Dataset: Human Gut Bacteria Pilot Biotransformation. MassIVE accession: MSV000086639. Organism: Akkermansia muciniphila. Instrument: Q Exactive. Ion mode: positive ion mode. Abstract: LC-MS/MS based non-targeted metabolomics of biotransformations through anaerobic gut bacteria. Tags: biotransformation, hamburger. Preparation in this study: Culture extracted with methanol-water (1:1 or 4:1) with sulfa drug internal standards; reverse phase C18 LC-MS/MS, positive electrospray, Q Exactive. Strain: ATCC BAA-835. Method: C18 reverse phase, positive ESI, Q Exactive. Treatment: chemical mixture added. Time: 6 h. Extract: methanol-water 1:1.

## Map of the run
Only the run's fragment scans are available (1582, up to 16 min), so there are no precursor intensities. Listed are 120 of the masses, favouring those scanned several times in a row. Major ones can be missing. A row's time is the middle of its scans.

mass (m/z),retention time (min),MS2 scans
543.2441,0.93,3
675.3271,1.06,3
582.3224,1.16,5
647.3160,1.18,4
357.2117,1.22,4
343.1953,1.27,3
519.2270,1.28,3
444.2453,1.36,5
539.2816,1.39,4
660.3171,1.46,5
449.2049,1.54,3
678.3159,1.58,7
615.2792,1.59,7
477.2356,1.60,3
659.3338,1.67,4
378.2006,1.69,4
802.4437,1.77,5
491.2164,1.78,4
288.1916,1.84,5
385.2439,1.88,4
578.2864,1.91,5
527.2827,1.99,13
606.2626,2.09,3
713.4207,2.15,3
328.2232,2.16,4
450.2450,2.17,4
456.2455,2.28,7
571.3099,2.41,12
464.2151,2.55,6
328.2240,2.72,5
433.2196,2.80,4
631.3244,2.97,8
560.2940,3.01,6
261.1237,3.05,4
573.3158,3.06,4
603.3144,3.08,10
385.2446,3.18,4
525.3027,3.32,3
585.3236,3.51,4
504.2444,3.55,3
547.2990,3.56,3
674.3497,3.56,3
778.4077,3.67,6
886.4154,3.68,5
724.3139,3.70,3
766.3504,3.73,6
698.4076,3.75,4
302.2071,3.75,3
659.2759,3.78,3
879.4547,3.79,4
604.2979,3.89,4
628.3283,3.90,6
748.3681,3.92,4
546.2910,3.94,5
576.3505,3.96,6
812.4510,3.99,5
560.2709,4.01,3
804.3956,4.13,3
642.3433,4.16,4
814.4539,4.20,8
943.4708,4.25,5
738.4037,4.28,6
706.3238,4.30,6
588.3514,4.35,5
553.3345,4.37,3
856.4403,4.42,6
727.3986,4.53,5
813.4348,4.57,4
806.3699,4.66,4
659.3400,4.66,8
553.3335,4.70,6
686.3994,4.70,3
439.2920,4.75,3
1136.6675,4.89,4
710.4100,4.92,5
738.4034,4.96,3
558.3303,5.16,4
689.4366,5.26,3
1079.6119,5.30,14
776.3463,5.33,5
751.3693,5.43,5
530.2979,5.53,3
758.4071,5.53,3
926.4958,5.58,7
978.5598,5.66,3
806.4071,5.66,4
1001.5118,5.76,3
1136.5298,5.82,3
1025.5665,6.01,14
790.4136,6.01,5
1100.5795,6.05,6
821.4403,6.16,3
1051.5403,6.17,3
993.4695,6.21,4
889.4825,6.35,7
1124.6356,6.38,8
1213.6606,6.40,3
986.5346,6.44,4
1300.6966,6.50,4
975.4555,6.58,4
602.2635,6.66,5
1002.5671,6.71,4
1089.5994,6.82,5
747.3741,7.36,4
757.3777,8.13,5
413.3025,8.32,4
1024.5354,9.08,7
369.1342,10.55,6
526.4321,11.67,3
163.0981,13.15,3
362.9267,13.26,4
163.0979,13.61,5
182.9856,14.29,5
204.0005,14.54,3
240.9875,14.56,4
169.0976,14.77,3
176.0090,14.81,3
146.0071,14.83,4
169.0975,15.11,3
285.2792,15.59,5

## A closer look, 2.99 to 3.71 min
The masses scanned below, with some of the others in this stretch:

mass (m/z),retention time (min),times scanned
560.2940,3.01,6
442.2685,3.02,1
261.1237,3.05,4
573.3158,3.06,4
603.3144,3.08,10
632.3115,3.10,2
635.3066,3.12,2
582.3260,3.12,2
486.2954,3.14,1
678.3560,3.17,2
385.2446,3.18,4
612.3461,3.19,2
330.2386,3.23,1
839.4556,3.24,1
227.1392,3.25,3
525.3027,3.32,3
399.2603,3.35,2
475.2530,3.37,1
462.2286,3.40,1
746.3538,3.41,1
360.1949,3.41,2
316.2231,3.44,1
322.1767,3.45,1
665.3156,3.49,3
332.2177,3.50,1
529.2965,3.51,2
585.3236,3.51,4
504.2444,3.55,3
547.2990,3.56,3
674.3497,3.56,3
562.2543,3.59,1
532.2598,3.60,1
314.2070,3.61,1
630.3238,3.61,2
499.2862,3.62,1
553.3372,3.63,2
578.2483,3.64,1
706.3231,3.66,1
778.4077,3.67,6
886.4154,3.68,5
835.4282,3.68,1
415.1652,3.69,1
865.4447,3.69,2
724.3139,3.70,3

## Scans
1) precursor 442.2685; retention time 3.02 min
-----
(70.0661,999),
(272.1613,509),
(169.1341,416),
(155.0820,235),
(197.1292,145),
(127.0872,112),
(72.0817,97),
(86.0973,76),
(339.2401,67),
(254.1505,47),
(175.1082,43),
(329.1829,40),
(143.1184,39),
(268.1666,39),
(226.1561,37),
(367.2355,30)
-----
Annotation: [M+H]+ of C20H35N5O6; a weak lead is CCC(C)C(N)C(=O)N1CCCC1C(=O)NCC(=O)NC(C(=O)NCC(=O)O)C(C)C or something close to it. (p = 0.51). Class: Polypeptides.
Fragment ions:
- 339.2401 C17H31N4O3+
- 329.1829 C14H25N4O5+
- 272.1613 C12H22N3O4+
- 254.1505 C12H20N3O3+
- 197.1292 C10H17N2O2+
- 175.1082 C7H15N2O3+
- 169.1341 C9H17N2O+
- 155.0820 C7H11N2O2+
- 127.0872 C6H11N2O+
- 86.0973 C5H12N+
- 72.0817 C4H10N+
- 70.0661 C4H8N+

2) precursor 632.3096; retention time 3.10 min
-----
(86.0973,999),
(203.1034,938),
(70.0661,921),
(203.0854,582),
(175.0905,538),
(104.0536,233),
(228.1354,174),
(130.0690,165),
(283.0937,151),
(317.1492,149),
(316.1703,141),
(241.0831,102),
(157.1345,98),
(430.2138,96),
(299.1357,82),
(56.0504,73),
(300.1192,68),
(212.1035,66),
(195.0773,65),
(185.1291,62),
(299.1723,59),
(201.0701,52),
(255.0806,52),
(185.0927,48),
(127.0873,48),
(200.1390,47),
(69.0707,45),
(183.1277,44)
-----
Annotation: Likely formula C26H45N7O9S ([M+H]+, ion C26H46N7O9S+). A better scan would help confirm this. (p = 0.83).
Fragment ions:
- 228.1354 C10H18N3O3+
- 212.1035 C9H14N3O3+
- 195.0773 C9H11N2O3+
- 185.1291 C9H17N2O2+
- 185.0927 C8H13N2O3+
- 175.0905 C7H15N2OS+
- 157.1345 C8H17N2O+
- 130.0690 C6H12NS+
- 127.0873 C6H11N2O+
- 104.0536 C4H10NS+
- 86.0973 C5H12N+
- 70.0661 C4H8N+
- 69.0707 C5H9+
- 56.0504 C3H6N+

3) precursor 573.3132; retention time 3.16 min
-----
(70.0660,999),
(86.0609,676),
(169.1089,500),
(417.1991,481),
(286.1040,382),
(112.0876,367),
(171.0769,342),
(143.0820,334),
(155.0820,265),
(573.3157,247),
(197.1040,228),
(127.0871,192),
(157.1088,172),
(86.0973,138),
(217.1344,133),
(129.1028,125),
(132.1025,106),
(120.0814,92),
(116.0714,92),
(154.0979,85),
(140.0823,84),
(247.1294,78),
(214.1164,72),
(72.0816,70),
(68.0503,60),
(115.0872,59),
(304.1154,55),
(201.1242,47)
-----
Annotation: [M+H]+ of C27H40N8O6; a weak lead is NC(N)=NCCCC(N)C(=O)NCC(=O)N1CCCC1C(=O)NC(Cc1ccccc1)C(=O)N1CCCC1C(=O)O or something close to it. (p = 0.52).
Structure candidates for C27H40N8O6 [M+H]+, most likely first:
- NC(N)=NCCCC(N)C(=O)NCC(=O)N1CCCC1C(=O)NC(Cc1ccccc1)C(=O)N1CCCC1C(=O)O: 0.42
- not listed: 0.58
Fragment ions:
- 573.3157 C27H41N8O6+ precursor
- 417.1991 C18H25N8O4+
- 217.1344 C13H17N2O+
- 201.1242 C9H17N2O3+
- 171.0769 C7H11N2O3+
- 169.1089 C7H13N4O+
- 157.1088 C6H13N4O+
- 155.0820 C7H11N2O2+
- 154.0979 C7H12N3O+
- 143.0820 C6H11N2O2+
- 140.0823 C6H10N3O+
- 132.1025 C6H14NO2+
- 129.1028 C6H13N2O+
- 127.0871 C6H11N2O+
- 120.0814 C8H10N+
- 116.0714 C5H10NO2+
- 115.0872 C5H11N2O+
- 112.0876 C5H10N3+
- 86.0973 C5H12N+
- 86.0609 C4H8NO+
- 72.0816 C4H10N+
- 70.0660 C4H8N+
- 68.0503 C4H6N+

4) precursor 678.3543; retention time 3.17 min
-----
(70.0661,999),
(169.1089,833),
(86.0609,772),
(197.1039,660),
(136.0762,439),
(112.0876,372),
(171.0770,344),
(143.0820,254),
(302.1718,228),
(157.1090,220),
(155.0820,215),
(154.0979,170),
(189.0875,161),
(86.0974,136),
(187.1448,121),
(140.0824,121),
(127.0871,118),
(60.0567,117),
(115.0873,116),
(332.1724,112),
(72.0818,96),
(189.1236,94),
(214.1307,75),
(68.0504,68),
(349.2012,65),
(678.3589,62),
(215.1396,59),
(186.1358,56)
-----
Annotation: Tentative composition C30H48N9O9+. (p = 0.69).
Structure candidates for C30H47N9O9 [M+H]+, most likely first:
- CC(C)CC(NC(=O)CNC(=O)C1CC(O)CN1C(=O)C(Cc1ccc(O)cc1)NC(=O)CNC(=O)C(N)CCCNC(=N)N)C(=O)O (in silico): 0.11
- not listed: 0.89
Fragment ions:
- 678.3589 C30H48N9O9+ precursor
- 215.1396 C10H19N2O3+
- 214.1307 C8H16N5O2+
- 189.1236 C8H17N2O3+
- 189.0875 C7H13N2O4+
- 187.1448 C9H19N2O2+
- 186.1358 C7H16N5O+
- 171.0770 C7H11N2O3+
- 169.1089 C7H13N4O+
- 157.1090 C6H13N4O+
- 155.0820 C7H11N2O2+
- 154.0979 C7H12N3O+
- 143.0820 C6H11N2O2+
- 140.0824 C6H10N3O+
- 136.0762 C8H10NO+
- 127.0871 C6H11N2O+
- 115.0873 C5H11N2O+
- 112.0876 C5H10N3+
- 86.0974 C5H12N+
- 86.0609 C4H8NO+
- 72.0818 C4H10N+
- 70.0661 C4H8N+
- 68.0504 C4H6N+

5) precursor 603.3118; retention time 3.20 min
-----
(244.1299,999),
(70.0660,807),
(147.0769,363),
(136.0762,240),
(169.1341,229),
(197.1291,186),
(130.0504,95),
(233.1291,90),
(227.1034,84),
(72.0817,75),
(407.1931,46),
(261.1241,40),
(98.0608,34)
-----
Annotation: [M+H]+ of C29H42N6O8; probably CC(C)C(N)C(=O)N1CCCC1C(=O)NC(Cc1ccc(O)cc1)C(=O)N1CCCC1C(=O)NC(CCC(N)=O)C(=O)O or a near isomer. (p = 0.78). Class: Polypeptides.
Fragment ions:
- 244.1299 C10H18N3O4+
- 233.1291 C13H17N2O2+
- 197.1291 C10H17N2O2+
- 169.1341 C9H17N2O+
- 147.0769 C5H11N2O3+
- 136.0762 C8H10NO+
- 130.0504 C5H8NO3+
- 72.0817 C4H10N+
- 70.0660 C4H8N+

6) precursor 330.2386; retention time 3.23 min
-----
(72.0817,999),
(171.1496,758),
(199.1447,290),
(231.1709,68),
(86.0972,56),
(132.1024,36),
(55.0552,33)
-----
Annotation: Likely formula C16H31N3O4 ([M+H]+, ion C16H32N3O4+). (p = 0.99).
Structure candidates for C16H31N3O4 [M+H]+, most likely first:
- Val-Val-Leu, CC(C)CC(NC(=O)C(NC(=O)C(N)C(C)C)C(C)C)C(=O)O: 0.29
- Val-Val-Ile, CCC(C)C(NC(=O)C(NC(=O)C(N)C(C)C)C(C)C)C(=O)O: 0.18
- not listed: 0.53
Fragment ions:
- 231.1709 C11H23N2O3+
- 199.1447 C10H19N2O2+
- 171.1496 C9H19N2O+
- 86.0972 C5H12N+
- 72.0817 C4H10N+

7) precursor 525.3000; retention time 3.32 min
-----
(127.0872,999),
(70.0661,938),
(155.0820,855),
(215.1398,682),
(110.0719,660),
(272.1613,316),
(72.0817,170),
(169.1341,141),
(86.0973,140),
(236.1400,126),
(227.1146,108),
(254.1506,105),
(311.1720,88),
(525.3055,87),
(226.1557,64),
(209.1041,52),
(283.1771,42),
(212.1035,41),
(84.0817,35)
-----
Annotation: Tentative composition C24H41N6O7+. (p = 0.72).
Fragment ions:
- 525.3055 C24H41N6O7+ precursor
- 311.1720 C14H23N4O4+
- 272.1613 C12H22N3O4+
- 254.1506 C12H20N3O3+
- 236.1400 C12H18N3O2+
- 226.1557 C11H20N3O2+
- 215.1398 C10H19N2O3+
- 212.1035 C9H14N3O3+
- 169.1341 C9H17N2O+
- 155.0820 C7H11N2O2+
- 127.0872 C6H11N2O+
- 110.0719 C5H8N3+
- 86.0973 C5H12N+
- 72.0817 C4H10N+
- 70.0661 C4H8N+

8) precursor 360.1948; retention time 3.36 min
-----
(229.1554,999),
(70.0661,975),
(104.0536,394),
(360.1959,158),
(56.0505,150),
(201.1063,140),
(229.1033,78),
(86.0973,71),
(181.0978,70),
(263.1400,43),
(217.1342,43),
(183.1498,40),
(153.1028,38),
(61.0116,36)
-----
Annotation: Likely formula C16H29N3O4S ([M+H]+, ion C16H30N3O4S+). (p = 0.90). Class: Carboxylic acids and derivatives.
Structure candidates for C16H29N3O4S [M+H]+, most likely first:
- Met-Pro-Leu, CSCCC(N)C(=O)N1CCCC1C(=O)NC(CC(C)C)C(=O)O: 0.20
- Met-Pro-Ile, CCC(C)C(NC(=O)C1CCCN1C(=O)C(N)CCSC)C(=O)O: 0.17
- not listed: 0.63
Fragment ions:
- 360.1959 C16H30N3O4S+ precursor
- 263.1400 C14H19N2O3+
- 229.1554 C11H21N2O3+
- 217.1342 C13H17N2O+
- 201.1063 C9H17N2OS+
- 181.0978 C9H13N2O2+
- 104.0536 C4H10NS+
- 86.0973 C5H12N+
- 70.0661 C4H8N+
- 56.0505 C3H6N+

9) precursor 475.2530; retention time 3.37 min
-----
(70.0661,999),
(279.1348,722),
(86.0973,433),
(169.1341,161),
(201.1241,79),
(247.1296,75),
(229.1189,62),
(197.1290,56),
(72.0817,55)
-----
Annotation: Likely formula C24H34N4O6 ([M+H]+, ion C24H35N4O6+). (p = 0.87). Class: Polypeptides. A better scan would help confirm this.
Structure candidates for C24H34N4O6 [M+H]+, most likely first:
- CC(C)C(N)C(=O)N1CCCC1C(=O)NC(Cc1ccc(O)cc1)C(=O)N1CCCC1C(=O)O (in silico): 0.18
- not listed: 0.82
Fragment ions:
- 279.1348 C14H19N2O4+
- 247.1296 C10H19N2O5+
- 229.1189 C10H17N2O4+
- 201.1241 C9H17N2O3+
- 197.1290 C10H17N2O2+
- 169.1341 C9H17N2O+
- 86.0973 C5H12N+
- 72.0817 C4H10N+
- 70.0661 C4H8N+

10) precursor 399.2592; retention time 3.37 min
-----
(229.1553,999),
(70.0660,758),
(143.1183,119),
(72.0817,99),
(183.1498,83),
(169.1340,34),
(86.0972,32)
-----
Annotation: [M+H]+ of C19H34N4O5; a weak lead is CCC(C)C(NC(=O)C1CCCN1C(=O)C(NC(=O)C(C)N)C(C)C)C(=O)O or something close to it. (p = 0.52).
Structure candidates for C19H34N4O5 [M+H]+, most likely first:
- CCC(C)C(NC(=O)C1CCCN1C(=O)C(NC(=O)C(C)N)C(C)C)C(=O)O: 0.36
- CC(C)CC(NC(=O)C1CCCN1C(=O)C(NC(=O)C(C)N)C(C)C)C(=O)O (in silico): 0.03
- not listed: 0.61
Fragment ions:
- 229.1553 C11H21N2O3+
- 183.1498 C10H19N2O+
- 143.1183 C7H15N2O+
- 72.0817 C4H10N+
- 70.0660 C4H8N+

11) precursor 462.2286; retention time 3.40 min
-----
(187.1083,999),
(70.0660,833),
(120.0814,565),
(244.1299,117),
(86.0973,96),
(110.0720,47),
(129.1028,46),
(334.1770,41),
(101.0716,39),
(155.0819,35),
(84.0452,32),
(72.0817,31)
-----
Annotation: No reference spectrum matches. No confident formula. By mass alone: 120.0814 C8H10N+, 86.0973 C5H12N+, 70.0660 C4H8N+. Possible markers: 120.0814 (phenylalanine immonium), 70.0660 (proline immonium).

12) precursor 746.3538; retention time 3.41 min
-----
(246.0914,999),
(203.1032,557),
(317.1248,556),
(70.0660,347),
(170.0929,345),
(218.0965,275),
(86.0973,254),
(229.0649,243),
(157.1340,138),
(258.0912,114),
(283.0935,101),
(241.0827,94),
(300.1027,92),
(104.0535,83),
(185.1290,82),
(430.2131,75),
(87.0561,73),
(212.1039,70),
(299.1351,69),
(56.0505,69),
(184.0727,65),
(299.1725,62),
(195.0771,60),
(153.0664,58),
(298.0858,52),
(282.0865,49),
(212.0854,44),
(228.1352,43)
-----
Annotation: Likely formula C30H51N9O11S ([M+H]+, ion C30H52N9O11S+). (p = 0.81).
Structure candidates for C30H51N9O11S [M+H]+, most likely first:
- CSCCC(NC(=O)C(N)CC(N)=O)C(=O)NC(C)C(=O)NC(CC(C)C)C(=O)NC(CC(N)=O)C(=O)N1CCCC1C(=O)NC(CO)C(=O)O (in silico): 0.13
- not listed: 0.87
Fragment ions:
- 203.1032 C8H15N2O4+
- 185.1290 C9H17N2O2+
- 170.0929 C7H12N3O2+
- 157.1340 C8H17N2O+
- 153.0664 C7H9N2O2+
- 104.0535 C4H10NS+
- 87.0561 C3H7N2O+
- 86.0973 C5H12N+
- 70.0660 C4H8N+
- 56.0505 C3H6N+

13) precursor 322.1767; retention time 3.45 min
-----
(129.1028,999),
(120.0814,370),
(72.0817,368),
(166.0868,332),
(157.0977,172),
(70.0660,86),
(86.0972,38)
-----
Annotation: [M+H]+ of C16H23N3O4; a weak lead is Val-Gly-Phe, CC(C)C(N)C(=O)NCC(=O)NC(Cc1ccccc1)C(=O)O or something close to it. (p = 0.68). Class: Polypeptides.
Fragment ions:
- 166.0868 C9H12NO2+
- 157.0977 C7H13N2O2+
- 129.1028 C6H13N2O+
- 120.0814 C8H10N+
- 72.0817 C4H10N+
- 70.0660 C4H8N+

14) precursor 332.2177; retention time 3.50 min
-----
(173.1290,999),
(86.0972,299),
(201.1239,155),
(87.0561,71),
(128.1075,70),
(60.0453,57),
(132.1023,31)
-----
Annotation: Likely formula C15H29N3O5 ([M+H]+, ion C15H30N3O5+). (p = 1.00). Class: Carboxylic acids and derivatives.
Structure candidates for C15H29N3O5 [M+H]+, most likely first:
- Ser-Ile-Ile, CCC(C)C(NC(=O)C(NC(=O)C(N)CO)C(C)CC)C(=O)O: 0.16
- Ser-Ile-Leu, CCC(C)C(NC(=O)C(N)CO)C(=O)NC(CC(C)C)C(=O)O: 0.10
- Ser-Leu-Leu, CC(C)CC(NC(=O)C(CC(C)C)NC(=O)C(N)CO)C(=O)O: 0.04
- Ser-Leu-Ile, CCC(C)C(NC(=O)C(CC(C)C)NC(=O)C(N)CO)C(=O)O: 0.04
- not listed: 0.66
Fragment ions:
- 201.1239 C9H17N2O3+
- 173.1290 C8H17N2O2+
- 128.1075 C7H14NO+
- 87.0561 C3H7N2O+
- 86.0972 C5H12N+
- 60.0453 C2H6NO+

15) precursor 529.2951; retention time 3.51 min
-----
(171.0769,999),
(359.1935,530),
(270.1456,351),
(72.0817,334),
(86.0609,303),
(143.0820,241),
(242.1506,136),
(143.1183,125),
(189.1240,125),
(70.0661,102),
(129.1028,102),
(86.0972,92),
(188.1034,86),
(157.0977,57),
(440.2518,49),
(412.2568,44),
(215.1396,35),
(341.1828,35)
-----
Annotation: Likely formula C23H40N6O8 ([M+H]+, ion C23H41N6O8+). A better scan would help confirm this. (p = 0.84).
Fragment ions:
- 440.2518 C20H34N5O6+
- 412.2568 C19H34N5O5+
- 359.1935 C15H27N4O6+
- 270.1456 C12H20N3O4+
- 242.1506 C11H20N3O3+
- 189.1240 C8H17N2O3+
- 188.1034 C7H14N3O3+
- 171.0769 C7H11N2O3+
- 157.0977 C7H13N2O2+
- 143.1183 C7H15N2O+
- 143.0820 C6H11N2O2+
- 129.1028 C6H13N2O+
- 86.0972 C5H12N+
- 86.0609 C4H8NO+
- 72.0817 C4H10N+
- 70.0661 C4H8N+

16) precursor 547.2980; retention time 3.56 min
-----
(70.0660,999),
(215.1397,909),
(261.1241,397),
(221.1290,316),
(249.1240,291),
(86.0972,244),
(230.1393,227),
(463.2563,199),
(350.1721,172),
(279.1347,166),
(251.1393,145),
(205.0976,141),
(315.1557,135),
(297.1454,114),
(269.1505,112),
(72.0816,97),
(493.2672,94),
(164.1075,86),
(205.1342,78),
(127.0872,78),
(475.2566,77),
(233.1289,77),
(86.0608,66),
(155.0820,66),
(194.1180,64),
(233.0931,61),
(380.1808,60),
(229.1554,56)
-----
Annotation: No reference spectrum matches. No confident formula. By mass alone: 86.0972 C5H12N+, 86.0608 C4H8NO+, 72.0816 C4H10N+, 70.0660 C4H8N+. Possible markers: 86.0972 (leucine or isoleucine immonium), 70.0660 (proline immonium).

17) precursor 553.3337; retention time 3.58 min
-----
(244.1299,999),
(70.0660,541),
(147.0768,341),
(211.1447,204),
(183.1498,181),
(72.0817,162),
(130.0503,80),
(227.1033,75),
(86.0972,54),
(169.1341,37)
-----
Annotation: [M+H]+ of C26H44N6O7; a weak lead is CC(C)CC(N)C(=O)N1CCCC1C(=O)NC(C(=O)N1CCCC1C(=O)NC(CCC(N)=O)C(=O)O)C(C)C or something close to it. (p = 0.55).
Fragment ions:
- 244.1299 C10H18N3O4+
- 211.1447 C11H19N2O2+
- 183.1498 C10H19N2O+
- 147.0768 C5H11N2O3+
- 130.0503 C5H8NO3+
- 86.0972 C5H12N+
- 72.0817 C4H10N+
- 70.0660 C4H8N+

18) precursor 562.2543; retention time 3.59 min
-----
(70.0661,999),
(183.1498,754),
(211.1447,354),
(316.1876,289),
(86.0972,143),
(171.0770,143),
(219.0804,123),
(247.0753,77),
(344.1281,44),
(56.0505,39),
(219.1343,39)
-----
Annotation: Likely formula C23H39N5O9S ([M+H]+, ion C23H40N5O9S+). (p = 0.81). Class: Polypeptides.
Structure candidates for C23H39N5O9S [M+H]+, most likely first:
- CSCCC(NC(=O)C(N)CC(=O)O)C(=O)N1CCCC1C(=O)NC(CC(C)C)C(=O)NC(CO)C(=O)O (in silico): 0.11
- not listed: 0.89
Fragment ions:
- 344.1281 C14H22N3O5S+
- 211.1447 C11H19N2O2+
- 183.1498 C10H19N2O+
- 171.0770 C7H11N2O3+
- 86.0972 C5H12N+
- 70.0661 C4H8N+

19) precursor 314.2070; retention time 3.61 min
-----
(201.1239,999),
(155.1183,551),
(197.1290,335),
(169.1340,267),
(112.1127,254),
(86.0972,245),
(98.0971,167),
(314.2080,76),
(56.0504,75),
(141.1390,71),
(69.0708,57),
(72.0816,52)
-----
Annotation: Likely formula C15H27N3O4 ([M+H]+, ion C15H28N3O4+). (p = 0.79). Class: Carboxylic acids and derivatives.
Fragment ions:
- 314.2080 C15H28N3O4+ precursor
- 201.1239 C9H17N2O3+
- 197.1290 C10H17N2O2+
- 169.1340 C9H17N2O+
- 155.1183 C8H15N2O+
- 141.1390 C8H17N2+
- 112.1127 C7H14N+
- 98.0971 C6H12N+
- 86.0972 C5H12N+
- 72.0816 C4H10N+
- 69.0708 C5H9+
- 56.0504 C3H6N+

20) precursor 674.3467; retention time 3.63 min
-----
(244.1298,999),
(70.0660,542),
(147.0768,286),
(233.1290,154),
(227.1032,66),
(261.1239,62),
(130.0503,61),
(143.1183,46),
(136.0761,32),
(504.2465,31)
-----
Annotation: [M+H]+ of C32H47N7O9; a weak lead is CC(N)C(=O)NC(C(=O)N1CCCC1C(=O)NC(Cc1ccc(O)cc1)C(=O)N1CCCC1C(=O)NC(CCC(N)=O)C(=O)O)C(C)C or something close to it. (p = 0.56). Class: Carboxylic acids and derivatives.
Fragment ions:
- 261.1239 C14H17N2O3+
- 233.1290 C13H17N2O2+
- 147.0768 C5H11N2O3+
- 143.1183 C7H15N2O+
- 130.0503 C5H8NO3+
- 70.0660 C4H8N+

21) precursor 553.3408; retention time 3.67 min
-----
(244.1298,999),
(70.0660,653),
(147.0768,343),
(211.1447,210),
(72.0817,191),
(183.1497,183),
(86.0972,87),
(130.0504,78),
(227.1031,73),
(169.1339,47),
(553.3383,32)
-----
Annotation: [M+H]+ of C26H44N6O7; a weak lead is CC(C)CC(N)C(=O)N1CCCC1C(=O)NC(C(=O)N1CCCC1C(=O)NC(CCC(N)=O)C(=O)O)C(C)C or something close to it. (p = 0.55).
Fragment ions:
- 553.3383 C26H45N6O7+ precursor
- 244.1298 C10H18N3O4+
- 227.1031 C10H15N2O4+
- 211.1447 C11H19N2O2+
- 183.1497 C10H19N2O+
- 169.1339 C9H17N2O+
- 147.0768 C5H11N2O3+
- 130.0504 C5H8NO3+
- 86.0972 C5H12N+
- 72.0817 C4H10N+
- 70.0660 C4H8N+

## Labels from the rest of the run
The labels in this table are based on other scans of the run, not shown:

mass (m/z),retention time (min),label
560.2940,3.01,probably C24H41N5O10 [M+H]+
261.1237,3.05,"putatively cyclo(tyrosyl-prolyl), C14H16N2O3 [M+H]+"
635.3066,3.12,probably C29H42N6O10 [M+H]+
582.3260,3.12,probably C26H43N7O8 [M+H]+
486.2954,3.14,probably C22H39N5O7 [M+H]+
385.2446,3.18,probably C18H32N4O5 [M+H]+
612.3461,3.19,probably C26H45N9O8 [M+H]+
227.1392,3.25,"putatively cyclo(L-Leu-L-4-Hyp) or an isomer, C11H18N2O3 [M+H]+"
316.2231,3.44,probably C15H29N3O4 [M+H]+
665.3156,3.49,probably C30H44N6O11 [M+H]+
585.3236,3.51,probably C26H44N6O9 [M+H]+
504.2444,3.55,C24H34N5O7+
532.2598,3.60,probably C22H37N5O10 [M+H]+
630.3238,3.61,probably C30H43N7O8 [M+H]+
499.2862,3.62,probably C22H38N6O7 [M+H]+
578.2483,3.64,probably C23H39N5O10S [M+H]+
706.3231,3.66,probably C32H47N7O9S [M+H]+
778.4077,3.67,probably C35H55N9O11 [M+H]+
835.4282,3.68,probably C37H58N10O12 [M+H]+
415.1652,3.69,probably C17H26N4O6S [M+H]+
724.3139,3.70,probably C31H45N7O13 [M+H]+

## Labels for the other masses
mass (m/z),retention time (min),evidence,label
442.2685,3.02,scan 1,"tentatively CCC(C)C(N)C(=O)N1CCCC1C(=O)NCC(=O)NC(C(=O)NCC(=O)O)C(C)C or an isomer, C20H35N5O6 [M+H]+"
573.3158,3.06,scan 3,"tentatively NC(N)=NCCCC(N)C(=O)NCC(=O)N1CCCC1C(=O)NC(Cc1ccccc1)C(=O)N1CCCC1C(=O)O or an isomer, C27H40N8O6 [M+H]+"
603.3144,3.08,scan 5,"likely CC(C)C(N)C(=O)N1CCCC1C(=O)NC(Cc1ccc(O)cc1)C(=O)N1CCCC1C(=O)NC(CCC(N)=O)C(=O)O or an isomer, C29H42N6O8 [M+H]+"
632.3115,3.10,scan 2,probably C26H45N7O9S [M+H]+
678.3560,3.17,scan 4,tentatively C30H48N9O9+
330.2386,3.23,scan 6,probably C16H31N3O4 [M+H]+
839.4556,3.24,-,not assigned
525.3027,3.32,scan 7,tentatively C24H41N6O7+
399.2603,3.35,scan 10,"tentatively CCC(C)C(NC(=O)C1CCCN1C(=O)C(NC(=O)C(C)N)C(C)C)C(=O)O or an isomer, C19H34N4O5 [M+H]+"
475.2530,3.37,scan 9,probably C24H34N4O6 [M+H]+
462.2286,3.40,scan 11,not assigned
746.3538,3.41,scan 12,probably C30H51N9O11S [M+H]+
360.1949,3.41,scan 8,probably C16H29N3O4S [M+H]+
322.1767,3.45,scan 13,"tentatively Val-Gly-Phe or an isomer, C16H23N3O4 [M+H]+"
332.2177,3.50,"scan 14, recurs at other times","probably C15H29N3O5 [M+H]+ (perhaps background, or a peak's tail)"
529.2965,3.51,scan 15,probably C23H40N6O8 [M+H]+
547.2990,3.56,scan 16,not assigned
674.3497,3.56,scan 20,"tentatively CC(N)C(=O)NC(C(=O)N1CCCC1C(=O)NC(Cc1ccc(O)cc1)C(=O)N1CCCC1C(=O)NC(CCC(N)=O)C(=O)O)C(C)C or an isomer, C32H47N7O9 [M+H]+"
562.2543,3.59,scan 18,probably C23H39N5O9S [M+H]+
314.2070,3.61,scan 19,probably C15H27N3O4 [M+H]+
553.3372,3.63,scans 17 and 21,"tentatively CC(C)CC(N)C(=O)N1CCCC1C(=O)NC(C(=O)N1CCCC1C(=O)NC(CCC(N)=O)C(=O)O)C(C)C or an isomer, C26H44N6O7 [M+H]+"
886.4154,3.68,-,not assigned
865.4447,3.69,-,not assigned